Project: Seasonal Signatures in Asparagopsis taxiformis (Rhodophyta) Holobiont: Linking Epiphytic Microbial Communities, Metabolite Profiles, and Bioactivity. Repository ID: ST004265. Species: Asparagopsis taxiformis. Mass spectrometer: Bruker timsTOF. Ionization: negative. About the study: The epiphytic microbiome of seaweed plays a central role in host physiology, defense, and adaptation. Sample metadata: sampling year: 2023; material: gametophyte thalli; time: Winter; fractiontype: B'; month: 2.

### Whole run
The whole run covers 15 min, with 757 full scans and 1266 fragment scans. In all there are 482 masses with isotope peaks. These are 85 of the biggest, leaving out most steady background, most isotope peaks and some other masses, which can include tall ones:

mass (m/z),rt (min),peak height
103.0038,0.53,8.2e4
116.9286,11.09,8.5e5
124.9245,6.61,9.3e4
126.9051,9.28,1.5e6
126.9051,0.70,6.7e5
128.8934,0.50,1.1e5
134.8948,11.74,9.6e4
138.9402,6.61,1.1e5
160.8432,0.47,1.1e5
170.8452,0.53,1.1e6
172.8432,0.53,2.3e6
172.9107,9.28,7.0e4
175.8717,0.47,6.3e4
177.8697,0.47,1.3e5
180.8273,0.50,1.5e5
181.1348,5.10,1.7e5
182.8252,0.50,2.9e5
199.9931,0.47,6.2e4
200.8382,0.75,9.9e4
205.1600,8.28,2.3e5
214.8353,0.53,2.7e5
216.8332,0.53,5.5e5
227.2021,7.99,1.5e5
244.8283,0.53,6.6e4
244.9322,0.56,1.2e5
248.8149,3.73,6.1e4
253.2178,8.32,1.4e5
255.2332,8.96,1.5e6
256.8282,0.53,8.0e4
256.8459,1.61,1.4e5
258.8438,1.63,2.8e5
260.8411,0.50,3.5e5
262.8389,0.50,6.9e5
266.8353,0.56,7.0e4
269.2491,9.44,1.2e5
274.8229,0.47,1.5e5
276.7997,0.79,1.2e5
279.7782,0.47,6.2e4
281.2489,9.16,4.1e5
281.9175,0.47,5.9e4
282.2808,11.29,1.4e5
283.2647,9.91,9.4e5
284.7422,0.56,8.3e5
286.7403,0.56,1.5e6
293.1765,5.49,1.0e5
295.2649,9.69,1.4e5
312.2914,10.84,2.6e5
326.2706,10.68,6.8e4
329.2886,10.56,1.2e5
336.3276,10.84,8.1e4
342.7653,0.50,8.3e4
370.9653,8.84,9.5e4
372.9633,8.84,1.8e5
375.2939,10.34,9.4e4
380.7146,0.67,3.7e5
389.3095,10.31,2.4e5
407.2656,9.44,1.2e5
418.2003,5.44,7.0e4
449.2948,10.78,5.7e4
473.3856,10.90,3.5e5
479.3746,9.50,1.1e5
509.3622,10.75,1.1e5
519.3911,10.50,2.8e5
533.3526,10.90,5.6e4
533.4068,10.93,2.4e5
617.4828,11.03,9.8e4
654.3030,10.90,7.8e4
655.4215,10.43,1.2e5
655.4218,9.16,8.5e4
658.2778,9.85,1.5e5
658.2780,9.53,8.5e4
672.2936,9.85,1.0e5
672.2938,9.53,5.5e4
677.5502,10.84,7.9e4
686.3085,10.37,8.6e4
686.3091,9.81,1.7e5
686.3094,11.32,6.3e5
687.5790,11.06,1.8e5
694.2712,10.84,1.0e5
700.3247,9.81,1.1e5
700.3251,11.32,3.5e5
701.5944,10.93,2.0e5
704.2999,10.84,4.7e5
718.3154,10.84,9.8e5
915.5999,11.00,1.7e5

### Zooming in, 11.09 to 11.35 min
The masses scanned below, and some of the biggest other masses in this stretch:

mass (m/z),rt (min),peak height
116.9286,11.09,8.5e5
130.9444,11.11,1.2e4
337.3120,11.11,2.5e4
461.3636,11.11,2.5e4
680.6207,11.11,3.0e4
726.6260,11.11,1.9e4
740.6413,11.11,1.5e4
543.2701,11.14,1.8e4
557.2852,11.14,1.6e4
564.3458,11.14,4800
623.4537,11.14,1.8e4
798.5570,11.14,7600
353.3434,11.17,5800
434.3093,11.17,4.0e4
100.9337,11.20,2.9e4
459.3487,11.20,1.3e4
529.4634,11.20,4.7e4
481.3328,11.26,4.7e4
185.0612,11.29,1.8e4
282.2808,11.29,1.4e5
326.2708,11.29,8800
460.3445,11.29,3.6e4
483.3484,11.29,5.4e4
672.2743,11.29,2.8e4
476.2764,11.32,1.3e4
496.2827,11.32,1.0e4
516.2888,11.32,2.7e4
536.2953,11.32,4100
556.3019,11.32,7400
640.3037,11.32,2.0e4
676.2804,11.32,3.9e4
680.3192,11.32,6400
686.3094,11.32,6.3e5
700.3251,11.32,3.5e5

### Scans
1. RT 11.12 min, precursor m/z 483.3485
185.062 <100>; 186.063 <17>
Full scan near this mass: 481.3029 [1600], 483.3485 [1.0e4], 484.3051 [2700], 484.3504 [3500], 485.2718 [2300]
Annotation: The ion is C31H47O4-. This scan alone may not settle the call.

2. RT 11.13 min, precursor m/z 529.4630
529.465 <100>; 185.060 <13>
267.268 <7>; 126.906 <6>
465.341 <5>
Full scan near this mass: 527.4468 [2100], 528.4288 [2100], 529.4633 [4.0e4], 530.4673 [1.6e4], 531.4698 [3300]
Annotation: Ion formula probably C35H61O3-.

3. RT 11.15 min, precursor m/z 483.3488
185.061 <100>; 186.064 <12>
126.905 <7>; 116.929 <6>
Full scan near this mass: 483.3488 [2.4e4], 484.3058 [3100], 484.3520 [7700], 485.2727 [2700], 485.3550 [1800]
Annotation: Ion C31H47O4-, likely [M-H]- of C31H48O4; structure open. Class: Prenol lipids. This scan alone may not settle the call.
Peak formulas, by exact mass: 185.061: C12H9O2-

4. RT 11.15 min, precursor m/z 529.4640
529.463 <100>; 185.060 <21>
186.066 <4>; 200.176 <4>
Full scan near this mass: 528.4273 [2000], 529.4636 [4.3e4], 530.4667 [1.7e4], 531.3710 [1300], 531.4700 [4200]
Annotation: Ion formula probably C35H61O3-. This scan alone may not settle the call.

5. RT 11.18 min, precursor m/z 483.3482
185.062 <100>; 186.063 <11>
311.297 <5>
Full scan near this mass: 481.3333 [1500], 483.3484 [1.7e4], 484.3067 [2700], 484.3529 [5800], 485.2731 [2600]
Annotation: Ion C31H47O4-, likely [M-H]- of C31H48O4; structure open. Class: Prenol lipids. This scan alone may not settle the call.
Peak formulas, by exact mass: 185.062: C12H9O2-; 311.297: C20H39O2-

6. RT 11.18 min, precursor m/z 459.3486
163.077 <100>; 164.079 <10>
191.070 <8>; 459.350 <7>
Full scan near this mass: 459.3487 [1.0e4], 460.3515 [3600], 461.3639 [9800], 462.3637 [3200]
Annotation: Ion C29H47O4-, likely [M-H]- of C29H48O4; structure open.
Peak formulas, by exact mass: 163.077: C10H11O2-; 459.350: C29H47O4- precursor
Ranked candidates for C29H48O4 [M-H]-: 13'-carboxy-alpha-tocopherol, Cc1c(C)c2c(c(C)c1O)CCC(C)(CCCC(C)CCCC(C)CCCC(C)C(=O)O)O2: 37%; 2-(3-octadecoxybenzoyl)butanoic acid, CCCCCCCCCCCCCCCCCCOc1cccc(C(=O)C(CC)C(=O)O)c1: 7%; 2,2-dimethyl-3-(3-octadecoxyphenyl)-3-oxopropanoic acid, CCCCCCCCCCCCCCCCCCOc1cccc(C(=O)C(C)(C)C(=O)O)c1: 6%; CCCC(Oc1c(C)c(C)c2c(c1C)CCC(C)(CCCC(C)CCCC(C)C)O2)C(=O)O: 4%; none of these: 46%

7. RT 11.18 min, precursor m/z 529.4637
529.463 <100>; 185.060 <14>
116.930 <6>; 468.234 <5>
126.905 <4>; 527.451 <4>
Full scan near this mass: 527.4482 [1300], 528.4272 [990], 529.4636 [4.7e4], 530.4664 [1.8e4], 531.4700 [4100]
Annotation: Ion formula probably C35H61O3-.

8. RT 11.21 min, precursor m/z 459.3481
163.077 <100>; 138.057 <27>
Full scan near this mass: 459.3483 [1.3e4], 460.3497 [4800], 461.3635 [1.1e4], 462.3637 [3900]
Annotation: Ion formula probably C29H47O4-.
Peak formulas, by exact mass: 163.077: C10H11O2-
Ranked candidates for C29H48O4 [M-H]-: 13'-carboxy-alpha-tocopherol, Cc1c(C)c2c(c(C)c1O)CCC(C)(CCCC(C)CCCC(C)CCCC(C)C(=O)O)O2: 11%; none of these: 89%

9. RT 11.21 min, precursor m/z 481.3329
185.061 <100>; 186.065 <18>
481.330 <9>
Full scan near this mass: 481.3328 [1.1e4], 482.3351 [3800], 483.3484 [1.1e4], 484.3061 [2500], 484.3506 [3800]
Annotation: Ion C31H45O4-, likely [M-H]- of C31H46O4; structure open.
Peak formulas, by exact mass: 185.061: C12H9O2-; 481.330: C31H45O4- precursor

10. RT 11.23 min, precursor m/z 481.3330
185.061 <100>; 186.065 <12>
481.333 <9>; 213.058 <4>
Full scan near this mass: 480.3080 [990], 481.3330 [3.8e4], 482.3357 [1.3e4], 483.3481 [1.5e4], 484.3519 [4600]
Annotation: Ion C31H45O4-, likely [M-H]- of C31H46O4; structure open.
Peak formulas, by exact mass: 185.061: C12H9O2-; 481.333: C31H45O4- precursor

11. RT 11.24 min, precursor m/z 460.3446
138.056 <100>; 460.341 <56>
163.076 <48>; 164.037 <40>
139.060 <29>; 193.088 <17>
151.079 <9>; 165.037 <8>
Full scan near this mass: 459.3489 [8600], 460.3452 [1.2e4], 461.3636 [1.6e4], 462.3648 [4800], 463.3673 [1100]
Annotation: Ion formula probably C28H46NO4-.
Peak formulas, by exact mass: 138.056: C7H8NO2-; 163.076: C10H11O2-; 193.088: C11H13O3-; 460.341: C28H46NO4- precursor
Ranked candidates for C28H47NO4 [M-H]-: CC(=CCOC(=O)CCC1=C(C)C(O)=NC1=O)CCCC(C)CCCC(C)CCCC(C)C: 45%; none of these: 55%

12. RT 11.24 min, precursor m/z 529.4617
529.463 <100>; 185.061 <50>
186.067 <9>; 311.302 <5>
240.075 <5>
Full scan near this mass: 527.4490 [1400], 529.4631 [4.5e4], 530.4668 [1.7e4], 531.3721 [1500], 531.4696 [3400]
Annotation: Ion formula probably C35H61O3-. This scan alone may not settle the call.

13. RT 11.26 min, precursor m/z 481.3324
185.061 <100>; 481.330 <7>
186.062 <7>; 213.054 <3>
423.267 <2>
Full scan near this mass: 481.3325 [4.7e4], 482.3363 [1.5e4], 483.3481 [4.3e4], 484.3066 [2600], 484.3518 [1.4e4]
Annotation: Ion C31H45O4-, likely [M-H]- of C31H46O4; structure open.
Peak formulas, by exact mass: 185.061: C12H9O2-; 481.330: C31H45O4- precursor

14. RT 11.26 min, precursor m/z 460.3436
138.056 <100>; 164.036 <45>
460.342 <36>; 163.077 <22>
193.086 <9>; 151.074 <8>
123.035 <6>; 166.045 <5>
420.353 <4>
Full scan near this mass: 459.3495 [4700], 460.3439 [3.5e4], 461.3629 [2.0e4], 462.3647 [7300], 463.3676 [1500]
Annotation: Ion formula probably C28H46NO4-.
Peak formulas, by exact mass: 138.056: C7H8NO2-; 163.077: C10H11O2-; 164.036: C8H6NO3-; 193.086: C11H13O3-; 460.342: C28H46NO4- precursor
Ranked candidates for C28H47NO4 [M-H]-: CC(=CCOC(=O)CCC1=C(C)C(O)=NC1=O)CCCC(C)CCCC(C)CCCC(C)C: 45%; none of these: 55%

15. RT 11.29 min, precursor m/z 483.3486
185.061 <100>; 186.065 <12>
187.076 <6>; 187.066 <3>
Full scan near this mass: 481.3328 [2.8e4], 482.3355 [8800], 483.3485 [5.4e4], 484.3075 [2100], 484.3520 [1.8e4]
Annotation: Ion C31H47O4-, likely [M-H]- of C31H48O4; structure open. Class: Prenol lipids.
Peak formulas, by exact mass: 185.061: C12H9O2-; 187.076: C12H11O2-
Ranked candidates for C31H48O4 [M-H]-: CC1=C(CC(O)C(C)(O)CCCC(C)CCCC(C)CCCC(C)C)C(=O)c2ccccc2C1=O (in silico): 13%; CC1=C(CC(OO)C(C)CCCC(C)CCCC(C)CCCC(C)C)C(=O)c2ccccc2C1=O: 4%; none of these: 83%

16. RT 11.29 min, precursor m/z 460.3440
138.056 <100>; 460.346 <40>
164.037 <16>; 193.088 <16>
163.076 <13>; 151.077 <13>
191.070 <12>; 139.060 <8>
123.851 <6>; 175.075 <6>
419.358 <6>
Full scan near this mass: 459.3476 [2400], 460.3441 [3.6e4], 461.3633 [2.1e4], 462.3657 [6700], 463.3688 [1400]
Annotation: Ion formula probably C28H46NO4-.
Peak formulas, by exact mass: 138.056: C7H8NO2-; 151.077: C9H11O2-; 163.076: C10H11O2-; 193.088: C11H13O3-; 460.346: C28H46NO4- precursor
Ranked candidates for C28H47NO4 [M-H]-: CC(=CCOC(=O)CCC1=C(C)C(O)=NC1=O)CCCC(C)CCCC(C)CCCC(C)C: 45%; none of these: 55%

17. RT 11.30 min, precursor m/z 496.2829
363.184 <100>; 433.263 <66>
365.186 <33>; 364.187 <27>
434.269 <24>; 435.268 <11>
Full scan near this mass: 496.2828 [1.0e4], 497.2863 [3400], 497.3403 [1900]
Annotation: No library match. Candidate ion formulas, none certain: C28H38N3O5-, score 0.09.

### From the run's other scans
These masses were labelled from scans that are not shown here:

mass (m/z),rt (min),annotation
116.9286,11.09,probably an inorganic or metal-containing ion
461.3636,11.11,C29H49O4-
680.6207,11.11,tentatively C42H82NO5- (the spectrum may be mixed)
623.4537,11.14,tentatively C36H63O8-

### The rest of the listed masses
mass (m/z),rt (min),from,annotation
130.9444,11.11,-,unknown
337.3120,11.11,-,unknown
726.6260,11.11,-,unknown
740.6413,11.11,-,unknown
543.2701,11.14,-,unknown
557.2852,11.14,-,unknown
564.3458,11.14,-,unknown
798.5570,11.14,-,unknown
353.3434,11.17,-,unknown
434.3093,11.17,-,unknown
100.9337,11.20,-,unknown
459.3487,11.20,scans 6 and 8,probably C29H48O4 [M-H]-
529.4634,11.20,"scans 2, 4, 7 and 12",tentatively C35H61O3-
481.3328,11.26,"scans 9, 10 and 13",probably C31H46O4 [M-H]-
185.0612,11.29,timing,probably an in-source fragment of the molecule that gives 481.3328 (C31H46O4)
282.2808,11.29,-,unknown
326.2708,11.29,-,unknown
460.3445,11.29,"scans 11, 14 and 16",tentatively C28H46NO4-
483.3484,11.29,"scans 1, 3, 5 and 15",probably C31H48O4 [M-H]-
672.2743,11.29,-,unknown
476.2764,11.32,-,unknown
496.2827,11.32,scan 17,unknown
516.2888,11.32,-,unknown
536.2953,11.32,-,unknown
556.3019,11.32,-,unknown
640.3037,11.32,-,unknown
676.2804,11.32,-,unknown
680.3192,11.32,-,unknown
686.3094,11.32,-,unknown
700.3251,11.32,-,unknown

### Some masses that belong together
- At 11.26 min, 2 masses probably come from one molecule, C31H46O4: 481.3328 [M-H]- and 185.0612 fragment.